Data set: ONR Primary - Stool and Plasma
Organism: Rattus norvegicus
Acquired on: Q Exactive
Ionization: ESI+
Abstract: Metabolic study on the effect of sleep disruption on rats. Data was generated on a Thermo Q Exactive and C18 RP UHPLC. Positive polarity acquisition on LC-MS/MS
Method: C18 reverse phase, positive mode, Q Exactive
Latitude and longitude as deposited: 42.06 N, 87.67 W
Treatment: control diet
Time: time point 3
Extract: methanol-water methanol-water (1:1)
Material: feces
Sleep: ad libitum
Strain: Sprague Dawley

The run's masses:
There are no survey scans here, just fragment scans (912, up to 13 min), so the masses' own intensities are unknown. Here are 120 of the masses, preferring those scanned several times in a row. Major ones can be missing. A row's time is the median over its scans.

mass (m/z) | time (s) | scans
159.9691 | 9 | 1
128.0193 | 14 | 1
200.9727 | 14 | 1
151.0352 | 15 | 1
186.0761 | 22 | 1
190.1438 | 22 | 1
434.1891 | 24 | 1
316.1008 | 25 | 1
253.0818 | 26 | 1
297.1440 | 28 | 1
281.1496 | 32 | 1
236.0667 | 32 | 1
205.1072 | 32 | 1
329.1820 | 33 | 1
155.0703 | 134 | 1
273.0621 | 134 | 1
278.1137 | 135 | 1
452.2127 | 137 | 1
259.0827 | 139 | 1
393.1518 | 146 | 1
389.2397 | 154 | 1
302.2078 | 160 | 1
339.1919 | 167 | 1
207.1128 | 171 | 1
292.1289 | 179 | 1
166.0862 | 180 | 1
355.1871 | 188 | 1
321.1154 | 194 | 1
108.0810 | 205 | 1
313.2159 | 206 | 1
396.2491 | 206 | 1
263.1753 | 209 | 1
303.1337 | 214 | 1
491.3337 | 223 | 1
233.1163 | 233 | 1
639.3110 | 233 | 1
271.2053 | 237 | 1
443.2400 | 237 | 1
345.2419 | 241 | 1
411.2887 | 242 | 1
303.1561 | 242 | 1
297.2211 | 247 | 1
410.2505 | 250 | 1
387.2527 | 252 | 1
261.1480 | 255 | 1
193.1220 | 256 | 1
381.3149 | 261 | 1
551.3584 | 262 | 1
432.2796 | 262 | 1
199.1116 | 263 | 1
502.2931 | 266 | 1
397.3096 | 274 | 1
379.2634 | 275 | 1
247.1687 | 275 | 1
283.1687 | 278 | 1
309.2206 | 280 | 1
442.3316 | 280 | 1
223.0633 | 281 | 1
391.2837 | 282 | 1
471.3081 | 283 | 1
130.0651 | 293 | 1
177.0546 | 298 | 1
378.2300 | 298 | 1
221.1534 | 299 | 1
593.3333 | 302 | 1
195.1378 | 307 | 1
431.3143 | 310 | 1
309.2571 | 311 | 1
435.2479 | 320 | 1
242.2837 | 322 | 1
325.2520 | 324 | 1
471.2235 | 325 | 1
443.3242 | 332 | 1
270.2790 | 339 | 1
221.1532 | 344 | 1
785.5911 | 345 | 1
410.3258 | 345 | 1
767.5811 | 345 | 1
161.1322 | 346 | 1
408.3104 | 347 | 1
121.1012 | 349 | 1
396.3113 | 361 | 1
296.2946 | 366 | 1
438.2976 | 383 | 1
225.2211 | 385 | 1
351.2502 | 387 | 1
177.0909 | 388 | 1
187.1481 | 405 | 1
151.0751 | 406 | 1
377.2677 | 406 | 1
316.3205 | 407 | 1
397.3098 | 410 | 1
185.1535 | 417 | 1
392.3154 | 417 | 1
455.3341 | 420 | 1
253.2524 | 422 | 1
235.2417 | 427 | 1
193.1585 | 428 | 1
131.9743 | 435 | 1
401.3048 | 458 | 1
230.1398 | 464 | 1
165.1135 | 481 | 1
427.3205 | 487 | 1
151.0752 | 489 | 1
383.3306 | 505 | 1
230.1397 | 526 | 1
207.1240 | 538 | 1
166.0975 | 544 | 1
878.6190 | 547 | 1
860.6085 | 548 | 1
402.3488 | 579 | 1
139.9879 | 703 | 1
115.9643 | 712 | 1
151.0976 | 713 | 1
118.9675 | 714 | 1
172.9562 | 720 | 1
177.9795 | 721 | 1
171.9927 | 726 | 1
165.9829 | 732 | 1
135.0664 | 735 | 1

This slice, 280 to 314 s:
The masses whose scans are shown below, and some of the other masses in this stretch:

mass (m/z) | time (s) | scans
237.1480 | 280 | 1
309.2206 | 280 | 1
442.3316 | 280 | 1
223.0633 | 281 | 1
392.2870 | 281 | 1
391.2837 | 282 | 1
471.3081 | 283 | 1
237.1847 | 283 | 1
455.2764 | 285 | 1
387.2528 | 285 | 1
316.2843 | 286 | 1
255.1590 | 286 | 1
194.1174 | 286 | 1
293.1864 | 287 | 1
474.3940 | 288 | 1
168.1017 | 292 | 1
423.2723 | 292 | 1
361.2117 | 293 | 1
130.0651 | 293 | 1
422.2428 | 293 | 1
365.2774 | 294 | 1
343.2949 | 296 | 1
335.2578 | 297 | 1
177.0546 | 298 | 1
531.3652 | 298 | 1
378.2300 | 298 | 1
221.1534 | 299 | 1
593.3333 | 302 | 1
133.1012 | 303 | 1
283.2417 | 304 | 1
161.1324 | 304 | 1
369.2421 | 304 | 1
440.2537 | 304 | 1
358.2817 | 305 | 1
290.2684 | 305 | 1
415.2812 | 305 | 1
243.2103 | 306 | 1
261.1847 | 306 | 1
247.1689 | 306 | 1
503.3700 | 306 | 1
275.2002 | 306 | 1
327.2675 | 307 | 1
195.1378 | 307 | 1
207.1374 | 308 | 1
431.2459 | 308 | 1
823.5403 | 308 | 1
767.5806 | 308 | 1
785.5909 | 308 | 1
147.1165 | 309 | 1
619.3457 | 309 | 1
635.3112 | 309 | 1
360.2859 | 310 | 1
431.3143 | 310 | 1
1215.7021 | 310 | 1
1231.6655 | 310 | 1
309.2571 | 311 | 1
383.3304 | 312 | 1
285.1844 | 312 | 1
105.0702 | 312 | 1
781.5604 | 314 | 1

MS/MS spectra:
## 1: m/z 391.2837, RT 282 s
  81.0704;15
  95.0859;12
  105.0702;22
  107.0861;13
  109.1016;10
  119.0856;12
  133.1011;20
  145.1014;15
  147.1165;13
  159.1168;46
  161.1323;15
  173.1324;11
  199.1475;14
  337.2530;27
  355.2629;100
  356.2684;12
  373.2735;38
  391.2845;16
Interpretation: Likely formula C24H38O4 ([M+H]+, ion C24H39O4+). Estimated probability 0.81.
Structure candidates for C24H38O4 [M+H]+, most likely first: CC(CCC(=O)O)C1CCC2C3CC(=O)C4CC(O)CCC4(C)C3CCC12C: 9% | 3beta,7beta-Dihydroxychol-5-en-24-oic Acid, CC(CCC(=O)O)C1CCC2C3C(O)C=C4CC(O)CCC4(C)C3CCC12C: 5% | not listed: 86%
Assigned peaks: 81.0704 C6H9+ | 95.0859 C7H11+ | 105.0702 C8H9+ | 107.0861 C8H11+ | 109.1016 C8H13+ | 119.0856 C9H11+ | 133.1011 C10H13+ | 145.1014 C11H13+ | 147.1165 C11H15+ | 159.1168 C12H15+ | 161.1323 C12H17+ | 173.1324 C13H17+ | 337.2530 C24H33O+ loss of 3 H2O | 355.2629 C24H35O2+ loss of 2 H2O | 373.2735 C24H37O3+ loss of H2O | 391.2845 precursor

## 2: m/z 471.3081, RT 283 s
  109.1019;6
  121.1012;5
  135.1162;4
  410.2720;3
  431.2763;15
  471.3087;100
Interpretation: Tentative composition C27H44NaO5+. Estimated probability 0.79.
Structure candidates for C27H44O5 [M+Na]+, most likely first: CCCCCCCCCCCCCCCCOC(=O)C=Cc1cc(OC)c(O)c(OC)c1: 7% | CC(CCC(O)C(C)C(=O)O)C1CCC2C3C(O)C=C4CC(O)CCC4(C)C3CCC12C: 3% | not listed: 90%
Assigned peaks: 109.1019 C8H13+ | 121.1012 C9H13+ | 135.1162 C10H15+ | 431.2763 C24H40NaO5+ loss of C3H4 | 471.3087 precursor

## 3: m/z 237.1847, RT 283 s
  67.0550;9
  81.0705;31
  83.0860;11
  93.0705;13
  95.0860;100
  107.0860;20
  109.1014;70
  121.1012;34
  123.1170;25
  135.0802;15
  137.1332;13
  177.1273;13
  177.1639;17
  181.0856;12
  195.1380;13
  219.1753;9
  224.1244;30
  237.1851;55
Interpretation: Ion formula C15H25O2+; adduct and structure open. Estimated probability 1.00.
Structure candidates for C15H24O2 [M+H]+, most likely first: farnesoic acid, CC(C)=CCCC(C)=CCCC(C)=CC(=O)O: 9% | Sanghuanglin, C=C1CCCC(C)(C)C1CCC(C)=CC(=O)O: 5% | not listed: 86%
Assigned peaks: 67.0550 C5H7+ | 81.0705 C6H9+ | 83.0860 C6H11+ | 93.0705 C7H9+ | 95.0860 C7H11+ | 107.0860 C8H11+ | 109.1014 C8H13+ | 121.1012 C9H13+ | 123.1170 C9H15+ | 135.0802 C9H11O+ | 137.1332 C10H17+ | 177.1273 C12H17O+ loss of C3H8O | 177.1639 C13H21+ loss of C2H4O2 | 195.1380 C12H19O2+ loss of C3H6 | 219.1753 C15H23O+ loss of H2O | 237.1851 precursor

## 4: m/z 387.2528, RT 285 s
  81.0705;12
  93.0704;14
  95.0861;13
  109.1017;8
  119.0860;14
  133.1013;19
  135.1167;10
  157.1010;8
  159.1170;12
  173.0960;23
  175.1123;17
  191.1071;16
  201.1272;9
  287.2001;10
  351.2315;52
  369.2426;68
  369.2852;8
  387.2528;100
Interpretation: Likely formula C24H34O4 ([M+H]+, ion C24H35O4+). Estimated probability 0.85.
Assigned peaks: 81.0705 C6H9+ | 93.0704 C7H9+ | 95.0861 C7H11+ | 109.1017 C8H13+ | 119.0860 C9H11+ | 133.1013 C10H13+ | 135.1167 C10H15+ | 157.1010 C12H13+ | 159.1170 C12H15+ | 173.0960 C12H13O+ | 175.1123 C12H15O+ | 191.1071 C12H15O2+ | 201.1272 C14H17O+ | 287.2001 C19H27O2+ | 351.2315 C24H31O2+ loss of 2 H2O | 369.2426 C24H33O3+ loss of H2O | 387.2528 precursor

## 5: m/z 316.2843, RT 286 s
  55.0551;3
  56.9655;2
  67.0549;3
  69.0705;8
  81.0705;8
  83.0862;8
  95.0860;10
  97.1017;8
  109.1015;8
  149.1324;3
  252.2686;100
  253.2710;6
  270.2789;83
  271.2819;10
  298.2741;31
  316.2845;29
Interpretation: Likely formula C18H37NO3 ([M+H]+, ion C18H38NO3+). Estimated probability 0.99.
Assigned peaks: 69.0705 C5H9+ | 81.0705 C6H9+ | 83.0862 C6H11+ | 95.0860 C7H11+ | 97.1017 C7H13+ | 109.1015 C8H13+ | 252.2686 C17H34N+ loss of CH2O2 + H2O | 270.2789 C17H36NO+ loss of CH2O2 | 298.2741 C18H36NO2+ loss of H2O | 316.2845 precursor

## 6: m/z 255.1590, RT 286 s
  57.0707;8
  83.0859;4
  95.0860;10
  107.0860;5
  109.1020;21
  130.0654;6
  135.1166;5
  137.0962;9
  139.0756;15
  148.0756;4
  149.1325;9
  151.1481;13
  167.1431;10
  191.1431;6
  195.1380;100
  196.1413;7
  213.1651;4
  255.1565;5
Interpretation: Likely formula C14H22O4 ([M+H]+, ion C14H23O4+). Estimated probability 0.88.
Assigned peaks: 57.0707 C4H9+ | 83.0859 C6H11+ | 95.0860 C7H11+ | 107.0860 C8H11+ | 109.1020 C8H13+ | 135.1166 C10H15+ | 137.0962 C9H13O+ | 139.0756 C8H11O2+ | 149.1325 C11H17+ | 151.1481 C11H19+ | 167.1431 C11H19O+ loss of C3H4O3 | 191.1431 C13H19O+ loss of CH2O2 + H2O | 195.1380 C12H19O2+ loss of C2H4O2

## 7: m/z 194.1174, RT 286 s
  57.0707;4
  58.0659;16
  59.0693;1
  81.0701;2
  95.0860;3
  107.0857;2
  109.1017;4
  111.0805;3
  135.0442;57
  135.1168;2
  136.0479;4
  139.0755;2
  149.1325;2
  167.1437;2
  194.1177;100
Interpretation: Likely formula C11H16NO2 ([M]+, ion C11H16NO2+). Estimated probability 0.80.
Structure candidates for C11H16NO2 [M]+, most likely first: (4-carboxyphenyl)methyl-trimethylazanium, C[N+](C)(C)Cc1ccc(C(=O)O)cc1: 46% | not listed: 54%
Assigned peaks: 57.0707 C4H9+ | 58.0659 C3H8N+ | 95.0860 C7H11+ loss of C4H5NO2 | 109.1017 C8H13+ loss of C3H3NO2 | 111.0805 C7H11O+ loss of C4H5NO | 135.0442 C8H7O2+ loss of C3H9N | 135.1168 C10H15+ loss of CHNO2 | 194.1177 precursor

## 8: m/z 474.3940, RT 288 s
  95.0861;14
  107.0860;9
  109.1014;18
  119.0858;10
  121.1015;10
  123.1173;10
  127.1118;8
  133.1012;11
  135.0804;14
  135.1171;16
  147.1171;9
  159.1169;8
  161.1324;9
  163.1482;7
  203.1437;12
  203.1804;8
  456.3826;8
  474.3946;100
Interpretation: Likely formula C30H48O3 ([M+NH4]+, ion C30H52NO3+). Estimated probability 0.89.
Assigned peaks: 95.0861 C7H11+ | 107.0860 C8H11+ | 109.1014 C8H13+ | 119.0858 C9H11+ | 121.1015 C9H13+ | 123.1173 C9H15+ | 127.1118 C8H15O+ | 133.1012 C10H13+ | 135.0804 C9H11O+ | 135.1171 C10H15+ | 147.1171 C11H15+ | 159.1169 C12H15+ | 161.1324 C12H17+ | 163.1482 C12H19+ | 203.1437 C14H19O+ | 203.1804 C15H23+ | 474.3946 precursor

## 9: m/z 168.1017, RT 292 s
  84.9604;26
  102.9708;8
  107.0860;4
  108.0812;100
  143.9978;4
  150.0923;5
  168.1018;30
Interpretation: Likely formula C9H13NO2 ([M+H]+, ion C9H14NO2+). Estimated probability 0.99.
Assigned peaks: 107.0860 C8H11+ loss of CH3NO2 | 108.0812 C7H10N+ loss of C2H4O2 | 150.0923 C9H12NO+ loss of H2O | 168.1018 precursor

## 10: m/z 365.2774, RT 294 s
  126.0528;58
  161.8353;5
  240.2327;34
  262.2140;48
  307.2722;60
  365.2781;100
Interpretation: [M+Na]+ of C19H38N2O3: Lauramidopropyl betaine, CCCCCCCCCCCC(=O)NCCC[N+](C)(C)CC(=O)[O-], or an isomer much like it. Estimated probability 0.94. Likely class: Carboxylic acids and derivatives.
Assigned peaks: 126.0528 C4H9NNaO2+ | 240.2327 C15H30NO+ | 262.2140 C15H29NNaO+ | 307.2722 C17H36N2NaO+ loss of C2H2O2 | 365.2781 precursor

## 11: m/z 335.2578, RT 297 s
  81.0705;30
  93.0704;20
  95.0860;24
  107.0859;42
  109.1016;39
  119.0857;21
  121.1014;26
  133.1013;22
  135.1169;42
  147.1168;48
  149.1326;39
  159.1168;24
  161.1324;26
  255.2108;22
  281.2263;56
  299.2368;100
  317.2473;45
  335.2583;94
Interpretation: Formula C21H34O3, ion [M+H]+. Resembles 11-Keto-pregnanediol (CC(O)C1CCC2C3CCC4CC(O)CCC4(C)C3C(=O)CC12C) but not peak for peak; possibly an isomer.
Assigned peaks: 95.0860 C7H11+ | 107.0859 C8H11+ | 109.1016 C8H13+ | 119.0857 C9H11+ | 121.1014 C9H13+ | 133.1013 C10H13+ | 135.1169 C10H15+ | 147.1168 C11H15+ | 149.1326 C11H17+ | 159.1168 C12H15+ | 161.1324 C12H17+ | 255.2108 C19H27+ | 281.2263 C21H29+ loss of 3 H2O | 299.2368 C21H31O+ loss of 2 H2O | 317.2473 C21H33O2+ loss of H2O | 335.2583 precursor

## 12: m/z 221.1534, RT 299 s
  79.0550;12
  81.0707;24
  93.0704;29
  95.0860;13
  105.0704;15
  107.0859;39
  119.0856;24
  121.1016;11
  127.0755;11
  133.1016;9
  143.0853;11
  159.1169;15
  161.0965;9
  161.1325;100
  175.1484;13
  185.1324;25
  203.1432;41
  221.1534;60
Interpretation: Likely formula C14H20O2 ([M+H]+, ion C14H21O2+). Estimated probability 0.86.
Assigned peaks: 79.0550 C6H7+ | 81.0707 C6H9+ | 93.0704 C7H9+ | 95.0860 C7H11+ | 105.0704 C8H9+ | 107.0859 C8H11+ | 119.0856 C9H11+ | 121.1016 C9H13+ | 127.0755 C7H11O2+ loss of C7H10 | 133.1016 C10H13+ loss of C4H8O2 | 143.0853 C11H11+ | 159.1169 C12H15+ loss of C2H6O2 | 161.0965 C11H13O+ loss of C3H8O | 161.1325 C12H17+ loss of C2H4O2 | 175.1484 C13H19+ loss of CH2O2 | 185.1324 C14H17+ loss of 2 H2O | 203.1432 C14H19O+ loss of H2O | 221.1534 precursor

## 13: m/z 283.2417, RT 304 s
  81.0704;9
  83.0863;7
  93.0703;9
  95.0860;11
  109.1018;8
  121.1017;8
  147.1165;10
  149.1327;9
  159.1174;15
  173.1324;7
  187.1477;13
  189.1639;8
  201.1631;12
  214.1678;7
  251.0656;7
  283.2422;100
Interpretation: Ion formula C21H31+; adduct and structure open. Estimated probability 0.99.
Assigned peaks: 81.0704 C6H9+ | 83.0863 C6H11+ | 93.0703 C7H9+ | 95.0860 C7H11+ | 109.1018 C8H13+ | 121.1017 C9H13+ | 147.1165 C11H15+ | 149.1327 C11H17+ | 159.1174 C12H15+ | 173.1324 C13H17+ | 187.1477 C14H19+ loss of C7H12 | 189.1639 C14H21+ loss of C7H10 | 283.2422 precursor

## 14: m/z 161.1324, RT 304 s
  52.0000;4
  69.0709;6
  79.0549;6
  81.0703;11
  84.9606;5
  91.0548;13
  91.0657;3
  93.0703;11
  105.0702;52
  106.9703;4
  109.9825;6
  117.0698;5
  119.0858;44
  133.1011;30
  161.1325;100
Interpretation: Ion formula C12H17+; adduct and structure open. Estimated probability 0.99.
Assigned peaks: 69.0709 C5H9+ loss of C7H8 | 79.0549 C6H7+ loss of C6H10 | 81.0703 C6H9+ loss of C6H8 | 91.0548 C7H7+ loss of C5H10 | 93.0703 C7H9+ loss of C5H8 | 105.0702 C8H9+ loss of C4H8 | 117.0698 C9H9+ loss of C3H8 | 119.0858 C9H11+ loss of C3H6 | 133.1011 C10H13+ loss of C2H4 | 161.1325 precursor

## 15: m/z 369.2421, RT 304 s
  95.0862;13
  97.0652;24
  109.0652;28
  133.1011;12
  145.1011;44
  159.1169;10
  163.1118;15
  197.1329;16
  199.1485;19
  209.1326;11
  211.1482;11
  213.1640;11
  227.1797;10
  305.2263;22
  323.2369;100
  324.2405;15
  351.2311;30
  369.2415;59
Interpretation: Ion formula C24H33O3+; adduct and structure open. Estimated probability 1.00. Likely class: Steroids and steroid derivatives.
Structure candidates for C24H34O4 [M+H-H2O]+, most likely first: 3,12-Dioxochol-4-en-24-oic Acid, CC(CCC(=O)O)C1CCC2C3CCC4=CC(=O)CCC4(C)C3CC(=O)C12C: 17% | not listed: 83%
Assigned peaks: 95.0862 C7H11+ | 97.0652 C6H9O+ | 109.0652 C7H9O+ | 133.1011 C10H13+ | 145.1011 C11H13+ | 159.1169 C12H15+ | 163.1118 C11H15O+ | 197.1329 C15H17+ | 199.1485 C15H19+ | 209.1326 C16H17+ | 211.1482 C16H19+ | 213.1640 C16H21+ | 227.1797 C17H23+ | 305.2263 C23H29+ loss of CH2O2 + H2O | 323.2369 C23H31O+ loss of CH2O2 | 369.2415 precursor

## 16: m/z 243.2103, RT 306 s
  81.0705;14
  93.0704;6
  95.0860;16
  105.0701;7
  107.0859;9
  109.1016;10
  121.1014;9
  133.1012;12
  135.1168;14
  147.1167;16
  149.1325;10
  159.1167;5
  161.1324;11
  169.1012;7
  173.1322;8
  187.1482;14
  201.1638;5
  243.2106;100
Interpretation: Ion formula C18H27+; adduct and structure open. Estimated probability 1.00.
Assigned peaks: 81.0705 C6H9+ | 93.0704 C7H9+ | 95.0860 C7H11+ | 105.0701 C8H9+ | 107.0859 C8H11+ | 109.1016 C8H13+ | 121.1014 C9H13+ | 133.1012 C10H13+ | 135.1168 C10H15+ | 147.1167 C11H15+ loss of C7H12 | 149.1325 C11H17+ loss of C7H10 | 159.1167 C12H15+ loss of C6H12 | 161.1324 C12H17+ loss of C6H10 | 173.1322 C13H17+ loss of C5H10 | 187.1482 C14H19+ loss of C4H8 | 201.1638 C15H21+ loss of C3H6 | 243.2106 precursor

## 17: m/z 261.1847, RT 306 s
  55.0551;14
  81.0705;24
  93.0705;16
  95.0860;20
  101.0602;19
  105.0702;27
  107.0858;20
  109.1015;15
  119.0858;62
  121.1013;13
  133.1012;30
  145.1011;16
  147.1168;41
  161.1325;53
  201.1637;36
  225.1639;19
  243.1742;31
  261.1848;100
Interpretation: Ion formula C17H25O2+; adduct and structure open. Estimated probability 1.00.
Assigned peaks: 55.0551 C4H7+ | 81.0705 C6H9+ | 93.0705 C7H9+ | 95.0860 C7H11+ | 101.0602 C5H9O2+ | 105.0702 C8H9+ | 107.0858 C8H11+ | 109.1015 C8H13+ | 119.0858 C9H11+ | 121.1013 C9H13+ | 133.1012 C10H13+ | 145.1011 C11H13+ | 147.1168 C11H15+ | 161.1325 C12H17+ | 201.1637 C15H21+ loss of C2H4O2 | 225.1639 C17H21+ loss of 2 H2O | 243.1742 C17H23O+ loss of H2O | 261.1848 precursor

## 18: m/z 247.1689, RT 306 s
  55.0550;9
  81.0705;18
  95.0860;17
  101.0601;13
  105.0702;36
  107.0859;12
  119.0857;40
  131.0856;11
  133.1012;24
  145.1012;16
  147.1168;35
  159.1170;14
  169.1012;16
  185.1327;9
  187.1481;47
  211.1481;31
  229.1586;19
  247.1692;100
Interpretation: Ion formula C16H23O2+; adduct and structure open. Estimated probability 1.00.
Assigned peaks: 55.0550 C4H7+ | 81.0705 C6H9+ | 95.0860 C7H11+ | 101.0601 C5H9O2+ | 105.0702 C8H9+ | 107.0859 C8H11+ | 119.0857 C9H11+ | 131.0856 C10H11+ | 133.1012 C10H13+ | 145.1012 C11H13+ | 147.1168 C11H15+ | 159.1170 C12H15+ loss of C4H8O2 | 169.1012 C13H13+ | 185.1327 C14H17+ loss of C2H6O2 | 187.1481 C14H19+ loss of C2H4O2 | 211.1481 C16H19+ loss of 2 H2O | 229.1586 C16H21O+ loss of H2O | 247.1692 precursor

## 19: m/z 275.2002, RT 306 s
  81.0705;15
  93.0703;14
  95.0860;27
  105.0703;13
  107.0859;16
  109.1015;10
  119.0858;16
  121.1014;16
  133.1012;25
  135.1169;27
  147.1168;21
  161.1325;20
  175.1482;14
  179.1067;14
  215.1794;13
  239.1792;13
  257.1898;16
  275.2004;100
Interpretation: Ion formula C18H27O2+; adduct and structure open. Estimated probability 1.00.
Assigned peaks: 81.0705 C6H9+ | 93.0703 C7H9+ | 95.0860 C7H11+ | 105.0703 C8H9+ | 107.0859 C8H11+ | 109.1015 C8H13+ | 119.0858 C9H11+ | 121.1014 C9H13+ | 133.1012 C10H13+ | 135.1169 C10H15+ | 147.1168 C11H15+ | 161.1325 C12H17+ | 175.1482 C13H19+ | 179.1067 C11H15O2+ loss of C7H12 | 215.1794 C16H23+ loss of C2H4O2 | 239.1792 C18H23+ loss of 2 H2O | 257.1898 C18H25O+ loss of H2O | 275.2004 precursor

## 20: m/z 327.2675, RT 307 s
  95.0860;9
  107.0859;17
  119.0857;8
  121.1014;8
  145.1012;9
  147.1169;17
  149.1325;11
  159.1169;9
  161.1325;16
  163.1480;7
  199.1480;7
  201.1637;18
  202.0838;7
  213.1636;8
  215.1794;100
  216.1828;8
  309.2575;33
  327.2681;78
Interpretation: Ion formula C23H35O+; adduct and structure open. Estimated probability 1.00. Likely class: Steroids and steroid derivatives.
Structure candidates for C23H34O [M+H]+, most likely first: C=C1C=CCC23CCC4C(CCC5CC(O)CCC54C)C2CCC13: 7% | C#CC(C)C1CCC2C3CC=C4CC(O)CCC4(C)C3CCC12C: 6% | CC1CC(O)CC2CCC3=C4CCC5CCCCC5C4=CCC3C12: 3% | not listed: 84%
Assigned peaks: 95.0860 C7H11+ | 107.0859 C8H11+ | 119.0857 C9H11+ | 121.1014 C9H13+ | 145.1012 C11H13+ | 147.1169 C11H15+ | 149.1325 C11H17+ | 159.1169 C12H15+ | 161.1325 C12H17+ | 163.1480 C12H19+ | 199.1480 C15H19+ | 201.1637 C15H21+ | 213.1636 C16H21+ | 215.1794 C16H23+ | 309.2575 C23H33+ loss of H2O | 327.2681 precursor

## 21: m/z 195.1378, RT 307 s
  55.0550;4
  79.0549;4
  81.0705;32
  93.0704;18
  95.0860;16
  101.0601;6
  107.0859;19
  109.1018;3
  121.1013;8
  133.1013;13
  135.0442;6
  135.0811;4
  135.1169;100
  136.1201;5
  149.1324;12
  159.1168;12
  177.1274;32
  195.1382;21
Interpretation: Ion formula C12H19O2+; adduct and structure open. Estimated probability 1.00.
Assigned peaks: 55.0550 C4H7+ | 81.0705 C6H9+ | 93.0704 C7H9+ | 95.0860 C7H11+ | 101.0601 C5H9O2+ loss of C7H10 | 107.0859 C8H11+ loss of C4H8O2 | 121.1013 C9H13+ loss of C3H6O2 | 133.1013 C10H13+ loss of C2H6O2 | 135.1169 C10H15+ loss of C2H4O2 | 149.1324 C11H17+ loss of CH2O2 | 159.1168 C12H15+ loss of 2 H2O | 177.1274 C12H17O+ loss of H2O | 195.1382 precursor

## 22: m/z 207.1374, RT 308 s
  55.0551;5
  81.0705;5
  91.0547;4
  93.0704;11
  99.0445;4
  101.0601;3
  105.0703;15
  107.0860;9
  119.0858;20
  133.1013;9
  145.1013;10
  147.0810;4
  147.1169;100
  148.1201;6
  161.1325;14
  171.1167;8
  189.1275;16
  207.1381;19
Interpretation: Ion formula C13H19O2+; adduct and structure open. Estimated probability 1.00.
Assigned peaks: 55.0551 C4H7+ | 81.0705 C6H9+ | 91.0547 C7H7+ | 93.0704 C7H9+ | 105.0703 C8H9+ | 107.0860 C8H11+ | 119.0858 C9H11+ loss of C4H8O2 | 133.1013 C10H13+ loss of C3H6O2 | 145.1013 C11H13+ loss of C2H6O2 | 147.1169 C11H15+ loss of C2H4O2 | 161.1325 C12H17+ loss of CH2O2 | 171.1167 C13H15+ loss of 2 H2O | 189.1275 C13H17O+ loss of H2O | 207.1381 precursor

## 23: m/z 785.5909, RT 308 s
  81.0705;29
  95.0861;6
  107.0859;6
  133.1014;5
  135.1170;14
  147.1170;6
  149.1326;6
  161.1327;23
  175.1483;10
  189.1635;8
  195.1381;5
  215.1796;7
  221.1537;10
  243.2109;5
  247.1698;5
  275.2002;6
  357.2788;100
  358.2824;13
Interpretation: Ion formula C48H81O8+; adduct and structure open. Estimated probability 1.00.
Assigned peaks: 81.0705 C6H9+ | 95.0861 C7H11+ | 107.0859 C8H11+ | 133.1014 C10H13+ | 135.1170 C10H15+ | 147.1170 C11H15+ | 149.1326 C11H17+ | 161.1327 C12H17+ | 175.1483 C13H19+ | 189.1635 C14H21+ | 195.1381 C12H19O2+ | 215.1796 C16H23+ | 221.1537 C14H21O2+ | 243.2109 C18H27+ | 247.1698 C16H23O2+ | 275.2002 C18H27O2+ | 357.2788 C24H37O2+

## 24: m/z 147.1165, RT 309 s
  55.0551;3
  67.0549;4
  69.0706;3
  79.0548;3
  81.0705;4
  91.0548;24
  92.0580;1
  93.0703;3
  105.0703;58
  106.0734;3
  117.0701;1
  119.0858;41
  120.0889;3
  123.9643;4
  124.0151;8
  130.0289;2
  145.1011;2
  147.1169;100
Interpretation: Ion formula C11H15+; adduct and structure open. Estimated probability 1.00.
Assigned peaks: 55.0551 C4H7+ loss of C7H8 | 67.0549 C5H7+ loss of C6H8 | 69.0706 C5H9+ loss of C6H6 | 79.0548 C6H7+ loss of C5H8 | 81.0705 C6H9+ loss of C5H6 | 91.0548 C7H7+ loss of C4H8 | 93.0703 C7H9+ loss of C4H6 | 105.0703 C8H9+ loss of C3H6 | 119.0858 C9H11+ loss of C2H4 | 147.1169 precursor

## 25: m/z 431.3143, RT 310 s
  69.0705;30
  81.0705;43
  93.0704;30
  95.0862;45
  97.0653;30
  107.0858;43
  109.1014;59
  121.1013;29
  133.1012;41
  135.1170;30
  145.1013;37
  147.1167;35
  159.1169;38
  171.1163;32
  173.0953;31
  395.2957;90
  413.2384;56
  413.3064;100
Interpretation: Tentative composition C27H43O4+. Estimated probability 0.70.
Assigned peaks: 69.0705 C5H9+ | 81.0705 C6H9+ | 93.0704 C7H9+ | 95.0862 C7H11+ | 97.0653 C6H9O+ | 107.0858 C8H11+ | 109.1014 C8H13+ | 121.1013 C9H13+ | 133.1012 C10H13+ | 135.1170 C10H15+ | 145.1013 C11H13+ | 147.1167 C11H15+ | 159.1169 C12H15+ | 171.1163 C13H15+ | 395.2957 C27H39O2+ loss of 2 H2O | 413.3064 C27H41O3+ loss of H2O

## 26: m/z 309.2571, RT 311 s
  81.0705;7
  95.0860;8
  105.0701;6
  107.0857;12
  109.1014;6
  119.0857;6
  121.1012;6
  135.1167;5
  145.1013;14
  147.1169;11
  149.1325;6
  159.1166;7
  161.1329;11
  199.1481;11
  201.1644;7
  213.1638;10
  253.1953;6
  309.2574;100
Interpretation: Ion formula C23H33+; adduct and structure open. Another ion of the same compound would help confirm this. Estimated probability 0.96.
Assigned peaks: 81.0705 C6H9+ | 95.0860 C7H11+ | 105.0701 C8H9+ | 107.0857 C8H11+ | 109.1014 C8H13+ | 119.0857 C9H11+ | 121.1012 C9H13+ | 135.1167 C10H15+ | 145.1013 C11H13+ | 147.1169 C11H15+ | 149.1325 C11H17+ | 159.1166 C12H15+ | 161.1329 C12H17+ | 199.1481 C15H19+ | 201.1644 C15H21+ | 213.1638 C16H21+ loss of C7H12 | 253.1953 C19H25+ loss of C4H8 | 309.2574 precursor

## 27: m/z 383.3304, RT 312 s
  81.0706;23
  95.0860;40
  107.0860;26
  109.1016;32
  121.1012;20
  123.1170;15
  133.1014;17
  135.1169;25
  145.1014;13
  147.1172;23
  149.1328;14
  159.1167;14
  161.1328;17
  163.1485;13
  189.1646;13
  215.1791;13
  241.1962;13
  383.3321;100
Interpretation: Ion formula C27H43O+; adduct and structure open. Estimated probability 1.00.
Assigned peaks: 81.0706 C6H9+ | 95.0860 C7H11+ | 107.0860 C8H11+ | 109.1016 C8H13+ | 121.1012 C9H13+ | 123.1170 C9H15+ | 133.1014 C10H13+ | 135.1169 C10H15+ | 145.1014 C11H13+ | 147.1172 C11H15+ | 149.1328 C11H17+ | 159.1167 C12H15+ | 161.1328 C12H17+ | 163.1485 C12H19+ | 189.1646 C14H21+ | 215.1791 C16H23+ | 241.1962 C18H25+ | 383.3321 precursor

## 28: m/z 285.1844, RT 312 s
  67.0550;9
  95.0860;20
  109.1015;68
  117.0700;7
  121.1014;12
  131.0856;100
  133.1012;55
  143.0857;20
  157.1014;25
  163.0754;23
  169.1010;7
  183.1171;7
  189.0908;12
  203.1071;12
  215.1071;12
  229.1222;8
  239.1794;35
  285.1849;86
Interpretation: Ion formula C19H25O2+; adduct and structure open. Estimated probability 1.00.
Assigned peaks: 67.0550 C5H7+ | 95.0860 C7H11+ | 109.1015 C8H13+ | 117.0700 C9H9+ | 121.1014 C9H13+ | 131.0856 C10H11+ | 133.1012 C10H13+ | 143.0857 C11H11+ | 157.1014 C12H13+ | 163.0754 C10H11O2+ | 169.1010 C13H13+ | 183.1171 C14H15+ | 189.0908 C12H13O2+ loss of C7H12 | 203.1071 C13H15O2+ loss of C6H10 | 215.1071 C14H15O2+ loss of C5H10 | 229.1222 C15H17O2+ loss of C4H8 | 239.1794 C18H23+ loss of CH2O2 | 285.1849 precursor

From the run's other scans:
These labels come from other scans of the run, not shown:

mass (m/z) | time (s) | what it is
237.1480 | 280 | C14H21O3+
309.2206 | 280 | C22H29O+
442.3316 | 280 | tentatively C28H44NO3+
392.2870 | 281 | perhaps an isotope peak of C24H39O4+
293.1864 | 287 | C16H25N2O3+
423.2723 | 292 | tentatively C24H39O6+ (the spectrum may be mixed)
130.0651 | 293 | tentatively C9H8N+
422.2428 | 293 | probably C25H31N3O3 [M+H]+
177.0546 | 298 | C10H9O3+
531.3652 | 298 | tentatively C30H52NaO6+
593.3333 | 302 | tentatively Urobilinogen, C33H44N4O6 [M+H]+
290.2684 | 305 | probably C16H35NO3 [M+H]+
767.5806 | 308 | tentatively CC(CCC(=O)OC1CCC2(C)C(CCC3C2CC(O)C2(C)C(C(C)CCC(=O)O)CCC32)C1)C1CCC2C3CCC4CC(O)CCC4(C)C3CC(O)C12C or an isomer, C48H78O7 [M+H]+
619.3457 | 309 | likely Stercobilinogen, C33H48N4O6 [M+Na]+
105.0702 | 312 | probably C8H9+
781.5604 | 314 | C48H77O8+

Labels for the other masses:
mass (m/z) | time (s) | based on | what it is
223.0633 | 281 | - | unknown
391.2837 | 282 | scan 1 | probably C24H38O4 [M+H]+
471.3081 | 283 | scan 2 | tentatively C27H44NaO5+
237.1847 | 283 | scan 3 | C15H25O2+
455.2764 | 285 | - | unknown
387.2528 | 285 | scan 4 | probably C24H34O4 [M+H]+
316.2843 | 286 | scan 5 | probably C18H37NO3 [M+H]+
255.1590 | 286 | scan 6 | probably C14H22O4 [M+H]+
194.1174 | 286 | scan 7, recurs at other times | probably C11H16NO2 [M]+ (perhaps background, or a peak's tail)
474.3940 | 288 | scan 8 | probably C30H48O3 [M+NH4]+
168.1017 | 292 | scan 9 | probably C9H13NO2 [M+H]+
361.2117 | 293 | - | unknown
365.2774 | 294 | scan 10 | Lauramidopropyl betaine or an isomer, C19H38N2O3 [M+Na]+, usually a lab contaminant
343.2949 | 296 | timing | probably [M+H]+ of the molecule that gives 365.2774 (Lauramidopropyl betaine or an isomer), usually a lab contaminant
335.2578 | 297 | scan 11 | tentatively 11-Keto-pregnanediol or an isomer, C21H34O3 [M+H]+
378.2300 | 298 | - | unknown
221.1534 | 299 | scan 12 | probably C14H20O2 [M+H]+
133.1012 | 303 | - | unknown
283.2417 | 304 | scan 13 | C21H31+
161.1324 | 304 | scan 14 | C12H17+
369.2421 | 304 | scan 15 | C24H33O3+
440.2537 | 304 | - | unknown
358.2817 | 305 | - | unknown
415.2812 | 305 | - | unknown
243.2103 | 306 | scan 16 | C18H27+
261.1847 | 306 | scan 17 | C17H25O2+
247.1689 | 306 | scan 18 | C16H23O2+
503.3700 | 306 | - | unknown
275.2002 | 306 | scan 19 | C18H27O2+
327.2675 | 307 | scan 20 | C23H35O+
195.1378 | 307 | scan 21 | C12H19O2+
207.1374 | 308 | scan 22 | C13H19O2+
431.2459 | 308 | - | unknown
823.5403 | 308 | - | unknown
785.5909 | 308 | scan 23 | C48H81O8+
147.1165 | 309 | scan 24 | C11H15+
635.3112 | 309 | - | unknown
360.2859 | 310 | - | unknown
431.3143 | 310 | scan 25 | tentatively C27H43O4+
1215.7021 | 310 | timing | probably [2M+Na]+ of the molecule that gives 619.3457 (likely Stercobilinogen)
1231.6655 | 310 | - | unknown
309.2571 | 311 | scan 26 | probably C23H33+
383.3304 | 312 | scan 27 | C27H43O+
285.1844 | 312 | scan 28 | C19H25O2+

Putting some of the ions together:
- At 294 s, 2 masses probably come from one molecule, Lauramidopropyl betaine or an isomer (C19H38N2O3), usually a lab contaminant: 365.2774 [M+Na]+ and 343.2949 [M+H]+.
- At 309 s, 2 masses probably come from one molecule, likely Stercobilinogen (C33H48N4O6): 619.3457 [M+Na]+ and 1215.7021 [2M+Na]+.